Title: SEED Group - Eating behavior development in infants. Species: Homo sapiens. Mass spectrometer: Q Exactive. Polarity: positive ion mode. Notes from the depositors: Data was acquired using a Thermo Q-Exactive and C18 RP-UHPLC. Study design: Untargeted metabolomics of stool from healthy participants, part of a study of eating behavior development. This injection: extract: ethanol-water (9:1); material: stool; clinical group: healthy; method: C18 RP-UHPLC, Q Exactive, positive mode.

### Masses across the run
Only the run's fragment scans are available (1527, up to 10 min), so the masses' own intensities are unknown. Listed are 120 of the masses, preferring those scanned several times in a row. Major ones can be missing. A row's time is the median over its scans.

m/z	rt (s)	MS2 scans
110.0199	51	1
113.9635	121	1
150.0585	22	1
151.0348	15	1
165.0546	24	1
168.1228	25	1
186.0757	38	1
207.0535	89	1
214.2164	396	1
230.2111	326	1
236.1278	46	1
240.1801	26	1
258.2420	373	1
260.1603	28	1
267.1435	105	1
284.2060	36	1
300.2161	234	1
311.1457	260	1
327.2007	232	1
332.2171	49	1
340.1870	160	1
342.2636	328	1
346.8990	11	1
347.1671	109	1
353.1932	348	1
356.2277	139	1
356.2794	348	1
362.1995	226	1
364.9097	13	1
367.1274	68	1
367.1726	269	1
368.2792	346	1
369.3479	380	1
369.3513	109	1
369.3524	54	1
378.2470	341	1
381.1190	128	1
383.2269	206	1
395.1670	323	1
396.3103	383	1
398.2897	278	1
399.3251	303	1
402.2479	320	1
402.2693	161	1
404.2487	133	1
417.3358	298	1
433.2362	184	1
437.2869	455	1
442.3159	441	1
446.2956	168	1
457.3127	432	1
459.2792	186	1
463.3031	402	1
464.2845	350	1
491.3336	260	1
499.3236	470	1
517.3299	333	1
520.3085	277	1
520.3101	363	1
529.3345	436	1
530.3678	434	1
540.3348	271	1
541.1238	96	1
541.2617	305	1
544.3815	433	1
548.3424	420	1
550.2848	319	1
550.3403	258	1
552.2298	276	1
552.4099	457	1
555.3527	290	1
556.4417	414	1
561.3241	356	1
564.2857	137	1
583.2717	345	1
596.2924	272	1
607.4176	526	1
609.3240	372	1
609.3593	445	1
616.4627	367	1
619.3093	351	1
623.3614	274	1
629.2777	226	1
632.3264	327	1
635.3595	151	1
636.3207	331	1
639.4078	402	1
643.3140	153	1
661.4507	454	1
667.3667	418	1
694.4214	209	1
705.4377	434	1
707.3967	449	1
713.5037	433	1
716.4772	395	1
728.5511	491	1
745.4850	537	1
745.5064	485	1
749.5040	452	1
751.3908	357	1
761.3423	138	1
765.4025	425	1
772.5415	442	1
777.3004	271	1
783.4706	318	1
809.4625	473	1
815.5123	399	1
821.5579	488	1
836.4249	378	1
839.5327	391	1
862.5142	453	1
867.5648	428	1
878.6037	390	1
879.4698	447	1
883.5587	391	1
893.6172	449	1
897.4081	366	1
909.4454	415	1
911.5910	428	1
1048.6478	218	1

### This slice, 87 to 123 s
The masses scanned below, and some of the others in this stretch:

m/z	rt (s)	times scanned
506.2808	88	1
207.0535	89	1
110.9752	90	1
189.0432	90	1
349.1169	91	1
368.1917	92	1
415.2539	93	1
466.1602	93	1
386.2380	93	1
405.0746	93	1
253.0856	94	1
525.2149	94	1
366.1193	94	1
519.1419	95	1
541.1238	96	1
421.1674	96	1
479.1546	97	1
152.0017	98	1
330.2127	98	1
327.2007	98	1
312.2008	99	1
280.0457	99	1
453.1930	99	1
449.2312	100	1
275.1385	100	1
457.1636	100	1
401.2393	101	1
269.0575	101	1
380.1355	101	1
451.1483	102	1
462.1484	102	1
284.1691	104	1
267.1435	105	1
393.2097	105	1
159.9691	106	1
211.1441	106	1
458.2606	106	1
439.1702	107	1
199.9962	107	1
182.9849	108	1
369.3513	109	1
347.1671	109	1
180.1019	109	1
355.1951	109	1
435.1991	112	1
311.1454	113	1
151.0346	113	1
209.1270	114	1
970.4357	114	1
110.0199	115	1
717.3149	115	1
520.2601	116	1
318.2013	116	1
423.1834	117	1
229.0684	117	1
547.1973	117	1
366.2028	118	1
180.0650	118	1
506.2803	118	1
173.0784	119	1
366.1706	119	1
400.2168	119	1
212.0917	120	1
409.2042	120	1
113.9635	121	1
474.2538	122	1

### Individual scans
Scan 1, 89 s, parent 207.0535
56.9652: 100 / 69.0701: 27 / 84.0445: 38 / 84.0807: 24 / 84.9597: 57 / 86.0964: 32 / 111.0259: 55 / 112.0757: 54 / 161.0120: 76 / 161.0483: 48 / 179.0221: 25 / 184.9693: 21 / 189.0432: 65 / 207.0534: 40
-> Probably not a sample metabolite as such: calcium adduct ion, CaC6H15O5+. Confidence 0.61.

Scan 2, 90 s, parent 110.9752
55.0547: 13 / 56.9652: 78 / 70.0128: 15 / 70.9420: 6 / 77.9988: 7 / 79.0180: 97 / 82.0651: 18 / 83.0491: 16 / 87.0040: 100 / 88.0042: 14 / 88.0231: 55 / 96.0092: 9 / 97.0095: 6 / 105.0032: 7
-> No annotation.

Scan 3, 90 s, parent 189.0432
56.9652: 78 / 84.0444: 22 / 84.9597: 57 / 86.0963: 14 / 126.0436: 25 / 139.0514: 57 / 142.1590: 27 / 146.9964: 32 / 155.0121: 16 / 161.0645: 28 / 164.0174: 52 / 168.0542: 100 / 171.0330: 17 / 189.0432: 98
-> Probably not a sample metabolite as such: calcium adduct ion, CaC7H12NONa+. Confidence 0.52.

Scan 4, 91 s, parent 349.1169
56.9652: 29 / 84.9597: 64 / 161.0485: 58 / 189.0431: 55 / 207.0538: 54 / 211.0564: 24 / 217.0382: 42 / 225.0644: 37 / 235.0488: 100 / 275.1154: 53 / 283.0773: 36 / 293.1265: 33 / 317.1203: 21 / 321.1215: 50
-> Probably not a sample metabolite as such: calcium adduct ion, CaC13H25O8+. Confidence 0.61.

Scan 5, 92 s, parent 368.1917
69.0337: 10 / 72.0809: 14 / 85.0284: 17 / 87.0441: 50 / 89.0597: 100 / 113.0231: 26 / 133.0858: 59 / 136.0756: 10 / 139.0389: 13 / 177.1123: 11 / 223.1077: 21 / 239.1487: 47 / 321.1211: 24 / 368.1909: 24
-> Tentative formulas, best first: C15H30NO9+, score 0.82. Assuming C15H30NO9+: assigned ions: 239.1487 C10H23O6+, 177.1123 C8H17O4+, 139.0389 C7H7O3+, 113.0231 C5H5O3+, 89.0597 C4H9O2+, 87.0441 C4H7O2+, 85.0284 C4H5O2+, 69.0337 C4H5O+. Losses from the precursor: C5H7NO3 to 239.1487.

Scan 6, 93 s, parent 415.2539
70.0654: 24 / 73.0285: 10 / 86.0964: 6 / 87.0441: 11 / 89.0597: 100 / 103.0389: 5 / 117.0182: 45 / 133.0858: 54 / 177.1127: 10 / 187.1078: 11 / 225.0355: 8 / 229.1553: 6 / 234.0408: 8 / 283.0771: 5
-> Low-mass fragments fit 117.0182 C4H5O4+, 89.0597 C4H9O2+, 87.0441 C4H7O2+, 86.0964 C5H12N+, 73.0285 C3H5O2+, 70.0654 C4H8N+.

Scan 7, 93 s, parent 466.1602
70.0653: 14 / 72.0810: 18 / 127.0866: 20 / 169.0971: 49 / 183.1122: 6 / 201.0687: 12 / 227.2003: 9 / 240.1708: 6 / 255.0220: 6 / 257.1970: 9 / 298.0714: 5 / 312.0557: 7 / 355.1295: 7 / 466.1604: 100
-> Tentative formulas, best first: C19H29N3NaO7S+, score 0.08. Low-mass fragments fit 169.0971 C8H13N2O2+, 127.0866 C6H11N2O+, 72.0810 C4H10N+, 70.0653 C4H8N+.

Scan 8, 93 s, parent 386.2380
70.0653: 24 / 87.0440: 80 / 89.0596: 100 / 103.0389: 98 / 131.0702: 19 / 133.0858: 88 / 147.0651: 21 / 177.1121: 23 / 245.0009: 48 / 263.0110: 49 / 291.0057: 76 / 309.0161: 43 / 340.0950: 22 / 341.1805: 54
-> Ion formula probably C16H36NO9+. Confidence 0.59.
Structure candidates for C16H35NO9 [M+H]+, most likely first:
- 10% NC(O)COCCOCCOCCOCCOCCOCCOCCO
- 5% NOCCOCCOCCOCCOCCOCCOCCOCCO
- 85% other
Fragment ions:
- 341.1805 C14H29O9+ (loss of C2H7N)
- 177.1121 C8H17O4+
- 147.0651 C6H11O4+
- 131.0702 C6H11O3+
- 103.0389 C4H7O3+
- 89.0596 C4H9O2+
- 87.0440 C4H7O2+
- 70.0653 C4H8N+

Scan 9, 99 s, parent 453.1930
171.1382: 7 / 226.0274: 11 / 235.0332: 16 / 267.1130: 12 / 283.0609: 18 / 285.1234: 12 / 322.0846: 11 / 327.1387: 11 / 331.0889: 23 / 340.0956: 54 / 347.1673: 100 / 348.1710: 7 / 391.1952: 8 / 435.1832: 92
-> Ion formula probably C24H26FN4O4+. Confidence 0.57.
Fragment ions:
- 435.1832 C24H24FN4O3+ (loss of H2O)
- 347.1673 C21H20FN4+
- 340.0956 C17H13FN4O3+•
- 322.0846 C17H11FN4O2+•
- 171.1382 C10H19O2+

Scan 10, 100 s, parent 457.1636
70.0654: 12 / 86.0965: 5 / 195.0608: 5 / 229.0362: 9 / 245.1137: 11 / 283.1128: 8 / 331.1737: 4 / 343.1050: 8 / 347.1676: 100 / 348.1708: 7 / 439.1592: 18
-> Low-mass fragments fit 86.0965 C5H12N+, 70.0654 C4H8N+.

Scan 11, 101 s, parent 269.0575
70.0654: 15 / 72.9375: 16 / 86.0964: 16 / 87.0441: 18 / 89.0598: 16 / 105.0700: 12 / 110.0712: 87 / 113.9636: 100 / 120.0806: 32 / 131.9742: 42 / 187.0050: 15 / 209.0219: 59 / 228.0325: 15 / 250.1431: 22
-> Low-mass fragments fit 120.0806 C8H10N+, 105.0700 C8H9+, 89.0598 C4H9O2+, 87.0441 C4H7O2+, 70.0654 C4H8N+.

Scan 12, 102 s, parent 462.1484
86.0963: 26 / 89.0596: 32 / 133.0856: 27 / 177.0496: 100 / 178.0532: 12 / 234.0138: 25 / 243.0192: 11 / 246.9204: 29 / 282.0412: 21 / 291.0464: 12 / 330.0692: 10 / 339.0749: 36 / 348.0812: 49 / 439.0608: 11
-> Low-mass fragments fit 89.0596 C4H9O2+, 86.0963 C5H12N+.

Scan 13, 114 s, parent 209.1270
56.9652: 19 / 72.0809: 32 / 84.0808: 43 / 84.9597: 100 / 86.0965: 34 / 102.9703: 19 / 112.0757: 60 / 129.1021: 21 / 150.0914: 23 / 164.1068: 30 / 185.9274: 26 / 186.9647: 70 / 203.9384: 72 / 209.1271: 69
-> Losses from the precursor: CH3NO to 164.1068. Low-mass fragments fit 164.1068 C10H14NO+, 150.0914 C9H12NO+, 129.1021 C6H13N2O+, 112.0757 C6H10NO+, 86.0965 C5H12N+, 84.0808 C5H10N+, 72.0809 C4H10N+.

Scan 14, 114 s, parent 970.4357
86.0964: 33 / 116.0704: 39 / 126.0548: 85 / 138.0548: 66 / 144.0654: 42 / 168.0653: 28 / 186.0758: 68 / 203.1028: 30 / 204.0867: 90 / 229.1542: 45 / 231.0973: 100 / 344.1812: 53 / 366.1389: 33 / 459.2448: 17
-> Low-mass fragments fit 168.0653 C8H10NO3+, 144.0654 C6H10NO3+, 138.0548 C7H8NO2+, 126.0548 C6H8NO2+, 116.0704 C5H10NO2+, 86.0964 C5H12N+.

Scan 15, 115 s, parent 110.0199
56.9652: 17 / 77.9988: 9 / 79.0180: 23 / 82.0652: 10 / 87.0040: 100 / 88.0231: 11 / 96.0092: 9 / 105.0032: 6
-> Reads as inorganic or metal-containing ion. A better scan would help confirm this. Confidence 0.89.

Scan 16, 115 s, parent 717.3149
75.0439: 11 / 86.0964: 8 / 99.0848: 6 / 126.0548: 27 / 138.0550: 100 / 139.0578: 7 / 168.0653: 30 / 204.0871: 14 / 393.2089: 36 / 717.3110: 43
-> Tentative formulas, best first: C39H49N4O5S2+, score 0.12. Losses from the precursor: C12H20O10 to 393.2089. Low-mass fragments fit 168.0653 C8H10NO3+, 138.0550 C7H8NO2+, 126.0548 C6H8NO2+, 86.0964 C5H12N+, 75.0439 C3H7O2+.

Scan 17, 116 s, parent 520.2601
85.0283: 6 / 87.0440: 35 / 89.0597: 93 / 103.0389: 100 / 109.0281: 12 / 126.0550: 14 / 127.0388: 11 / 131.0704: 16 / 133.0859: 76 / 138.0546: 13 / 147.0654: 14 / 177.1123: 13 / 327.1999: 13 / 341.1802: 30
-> Tentative formulas, best first: C20H42NO14+, score 0.44. Low-mass fragments fit 131.0704 C6H11O3+, 127.0388 C6H7O3+, 126.0550 C6H8NO2+, 109.0281 C6H5O2+, 103.0389 C4H7O3+, 89.0597 C4H9O2+, 87.0440 C4H7O2+, 85.0283 C4H5O2+.

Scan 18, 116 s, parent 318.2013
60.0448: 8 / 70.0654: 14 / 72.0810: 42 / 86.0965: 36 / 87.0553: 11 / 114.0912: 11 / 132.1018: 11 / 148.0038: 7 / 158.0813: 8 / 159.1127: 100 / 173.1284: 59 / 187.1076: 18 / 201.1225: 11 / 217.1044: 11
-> C14H28N3O5+; most likely C14H27N3O5 as [M+H]+. No structure assigned. Confidence 0.97. Class: Carboxylic acids and derivatives.
Structure candidates for C14H27N3O5 [M+H]+, most likely first:
- 20% Ser-Val-Ile, CCC(C)C(NC(=O)C(NC(=O)C(N)CO)C(C)C)C(=O)O
- 15% Ser-Val-Leu, CC(C)CC(NC(=O)C(NC(=O)C(N)CO)C(C)C)C(=O)O
- 7% Ser-Leu-Val, CC(C)CC(NC(=O)C(N)CO)C(=O)NC(C(=O)O)C(C)C
- 58% other
Fragment ions:
- 201.1225 C9H17N2O3+
- 187.1076 C8H15N2O3+
- 173.1284 C8H17N2O2+
- 159.1127 C7H15N2O2+
- 158.0813 C7H12NO3+
- 132.1018 C6H14NO2+
- 114.0912 C6H12NO+
- 87.0553 C3H7N2O+
- 86.0965 C5H12N+
- 72.0810 C4H10N+
- 70.0654 C4H8N+
- 60.0448 C2H6NO+

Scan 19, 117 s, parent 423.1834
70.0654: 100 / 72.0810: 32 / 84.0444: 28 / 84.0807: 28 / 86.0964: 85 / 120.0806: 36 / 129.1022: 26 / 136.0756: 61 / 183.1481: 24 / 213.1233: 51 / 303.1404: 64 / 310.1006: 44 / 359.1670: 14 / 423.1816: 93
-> Losses from the precursor: CH2O2 + H2O to 359.1670. Low-mass fragments fit 136.0756 C8H10NO+, 129.1022 C6H13N2O+, 120.0806 C8H10N+, 86.0964 C5H12N+, 84.0807 C5H10N+, 84.0444 C4H6NO+, 72.0810 C4H10N+, 70.0654 C4H8N+.

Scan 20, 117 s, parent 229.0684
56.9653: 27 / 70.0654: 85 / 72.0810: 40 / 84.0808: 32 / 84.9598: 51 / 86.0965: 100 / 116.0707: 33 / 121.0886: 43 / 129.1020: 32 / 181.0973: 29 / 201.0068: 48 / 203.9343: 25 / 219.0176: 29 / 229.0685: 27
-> Low-mass fragments fit 70.0654 C4H8N+.

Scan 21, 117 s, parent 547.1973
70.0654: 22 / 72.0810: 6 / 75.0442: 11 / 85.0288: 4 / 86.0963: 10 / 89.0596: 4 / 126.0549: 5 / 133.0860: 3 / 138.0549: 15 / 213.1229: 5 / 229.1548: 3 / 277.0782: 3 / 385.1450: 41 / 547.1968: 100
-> Losses from the precursor: C6H10O5 to 385.1450. Low-mass fragments fit 138.0549 C7H8NO2+, 126.0549 C6H8NO2+, 89.0596 C4H9O2+, 86.0963 C5H12N+, 85.0288 C4H5O2+, 75.0442 C3H7O2+, 72.0810 C4H10N+, 70.0654 C4H8N+.

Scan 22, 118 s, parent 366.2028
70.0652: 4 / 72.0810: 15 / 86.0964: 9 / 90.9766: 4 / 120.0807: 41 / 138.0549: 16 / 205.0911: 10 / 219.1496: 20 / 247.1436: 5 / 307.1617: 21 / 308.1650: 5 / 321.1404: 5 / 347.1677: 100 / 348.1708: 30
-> C18H28N3O5+; most likely C18H27N3O5 as [M+H]+. No structure assigned.

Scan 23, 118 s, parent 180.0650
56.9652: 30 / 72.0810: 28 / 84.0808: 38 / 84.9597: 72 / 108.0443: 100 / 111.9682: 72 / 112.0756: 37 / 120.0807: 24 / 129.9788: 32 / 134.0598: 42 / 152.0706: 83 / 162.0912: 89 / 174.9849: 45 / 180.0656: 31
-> Ion formula probably C9H10NO3+.

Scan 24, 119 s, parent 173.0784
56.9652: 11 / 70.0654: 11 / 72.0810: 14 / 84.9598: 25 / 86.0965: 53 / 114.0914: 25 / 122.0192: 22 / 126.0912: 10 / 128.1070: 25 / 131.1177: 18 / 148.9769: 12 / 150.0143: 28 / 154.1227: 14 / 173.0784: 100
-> Low-mass fragments fit 70.0654 C4H8N+.

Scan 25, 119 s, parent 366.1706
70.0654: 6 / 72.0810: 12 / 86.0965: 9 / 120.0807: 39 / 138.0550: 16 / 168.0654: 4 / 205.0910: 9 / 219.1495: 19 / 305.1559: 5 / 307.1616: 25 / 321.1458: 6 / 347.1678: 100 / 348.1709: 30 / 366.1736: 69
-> Low-mass fragments fit 138.0550 C7H8NO2+, 120.0807 C8H10N+, 86.0965 C5H12N+, 72.0810 C4H10N+, 70.0654 C4H8N+.

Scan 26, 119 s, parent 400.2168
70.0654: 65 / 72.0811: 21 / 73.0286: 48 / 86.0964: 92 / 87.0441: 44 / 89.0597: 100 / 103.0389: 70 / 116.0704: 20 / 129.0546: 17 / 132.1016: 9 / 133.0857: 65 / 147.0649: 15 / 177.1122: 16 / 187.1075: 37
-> Ion formula probably C17H30N5O6+. A better scan would help confirm this. Confidence 0.75.
Fragment ions:
- 187.1075 C8H15N2O3+
- 177.1122 C8H17O4+
- 147.0649 C6H11O4+
- 132.1016 C6H14NO2+
- 129.0546 C6H9O3+
- 116.0704 C5H10NO2+
- 103.0389 C4H7O3+
- 89.0597 C4H9O2+
- 87.0441 C4H7O2+
- 86.0964 C5H12N+
- 73.0286 C3H5O2+
- 72.0811 C4H10N+
- 70.0654 C4H8N+

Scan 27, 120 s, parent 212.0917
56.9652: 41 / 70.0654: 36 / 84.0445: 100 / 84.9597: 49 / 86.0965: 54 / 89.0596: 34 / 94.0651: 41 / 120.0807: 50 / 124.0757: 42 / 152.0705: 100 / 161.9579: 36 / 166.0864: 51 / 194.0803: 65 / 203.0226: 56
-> The ion is C10H14NO4+. Confidence 0.99.
Fragment ions:
- 194.0803 C10H12NO3+ (loss of H2O)
- 166.0864 C9H12NO2+ (loss of CH2O2)
- 152.0705 C8H10NO2+ (loss of C2H4O2)
- 124.0757 C7H10NO+ (loss of C3H4O3)
- 120.0807 C8H10N+ (loss of C2H4O4)
- 94.0651 C6H8N+
- 89.0596 C4H9O2+
- 84.0445 C4H6NO+
- 70.0654 C4H8N+

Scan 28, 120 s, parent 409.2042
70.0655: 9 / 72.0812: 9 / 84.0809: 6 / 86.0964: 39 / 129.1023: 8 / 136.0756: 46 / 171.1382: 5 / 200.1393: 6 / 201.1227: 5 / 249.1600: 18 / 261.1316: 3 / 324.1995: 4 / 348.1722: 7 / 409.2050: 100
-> Tentative formulas, best first: C20H27F2N4O3+, score 0.08. Low-mass fragments fit 171.1382 C10H19O2+, 136.0756 C8H10NO+, 129.1023 C6H13N2O+, 86.0964 C5H12N+, 84.0809 C5H10N+, 72.0812 C4H10N+, 70.0655 C4H8N+.

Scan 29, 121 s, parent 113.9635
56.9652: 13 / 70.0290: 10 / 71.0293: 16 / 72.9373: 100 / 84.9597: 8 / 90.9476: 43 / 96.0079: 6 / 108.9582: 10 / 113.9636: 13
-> Probably not a sample metabolite as such: iron adduct ion, FeC2H4NO+. Confidence 0.97.

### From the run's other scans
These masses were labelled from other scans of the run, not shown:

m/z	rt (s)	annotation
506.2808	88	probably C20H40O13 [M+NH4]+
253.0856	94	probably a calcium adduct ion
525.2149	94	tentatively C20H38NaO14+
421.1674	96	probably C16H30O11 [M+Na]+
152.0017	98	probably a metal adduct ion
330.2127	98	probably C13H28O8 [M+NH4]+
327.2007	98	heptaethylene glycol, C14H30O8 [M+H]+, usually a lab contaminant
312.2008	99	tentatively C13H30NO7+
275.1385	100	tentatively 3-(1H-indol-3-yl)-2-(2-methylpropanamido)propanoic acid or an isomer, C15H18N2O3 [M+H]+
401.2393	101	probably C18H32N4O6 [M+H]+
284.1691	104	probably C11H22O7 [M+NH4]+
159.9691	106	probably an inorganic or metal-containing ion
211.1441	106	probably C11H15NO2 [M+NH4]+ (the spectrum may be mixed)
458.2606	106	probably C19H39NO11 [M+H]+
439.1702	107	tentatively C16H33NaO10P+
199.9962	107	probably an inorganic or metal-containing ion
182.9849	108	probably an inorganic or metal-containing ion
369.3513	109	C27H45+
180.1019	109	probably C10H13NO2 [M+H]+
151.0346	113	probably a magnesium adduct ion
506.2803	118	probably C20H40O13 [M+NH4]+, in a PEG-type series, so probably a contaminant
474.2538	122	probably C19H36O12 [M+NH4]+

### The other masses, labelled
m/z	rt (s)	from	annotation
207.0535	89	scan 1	probably a calcium adduct ion
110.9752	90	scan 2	unknown
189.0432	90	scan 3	probably a calcium adduct ion
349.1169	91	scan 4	probably a calcium adduct ion
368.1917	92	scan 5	unknown
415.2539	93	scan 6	unknown
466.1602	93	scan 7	unknown
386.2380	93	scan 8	tentatively C16H36NO9+
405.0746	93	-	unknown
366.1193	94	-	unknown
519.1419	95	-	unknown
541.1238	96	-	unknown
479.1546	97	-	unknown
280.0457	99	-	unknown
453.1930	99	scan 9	tentatively C24H26FN4O4+
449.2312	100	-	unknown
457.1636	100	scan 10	unknown
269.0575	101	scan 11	unknown
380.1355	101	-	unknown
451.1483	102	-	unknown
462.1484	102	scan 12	unknown
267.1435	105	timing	probably [M+H]+ of the molecule that gives 284.1691 (C11H22O7)
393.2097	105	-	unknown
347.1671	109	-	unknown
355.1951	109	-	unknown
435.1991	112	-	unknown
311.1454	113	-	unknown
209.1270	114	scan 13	unknown
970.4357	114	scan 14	unknown
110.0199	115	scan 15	probably an inorganic or metal-containing ion
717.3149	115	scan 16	unknown
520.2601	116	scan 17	unknown
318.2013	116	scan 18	probably C14H27N3O5 [M+H]+
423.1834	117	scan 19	unknown
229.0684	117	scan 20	unknown
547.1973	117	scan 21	unknown
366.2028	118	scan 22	probably C18H27N3O5 [M+H]+
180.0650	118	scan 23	tentatively C9H10NO3+
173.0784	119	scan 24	unknown
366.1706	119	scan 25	unknown
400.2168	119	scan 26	tentatively C17H30N5O6+
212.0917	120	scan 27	C10H14NO4+
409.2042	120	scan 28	unknown
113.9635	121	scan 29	probably an iron adduct ion

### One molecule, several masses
- At 104 s, 2 masses probably come from one molecule, C11H22O7: 284.1691 [M+NH4]+ and 267.1435 [M+H]+.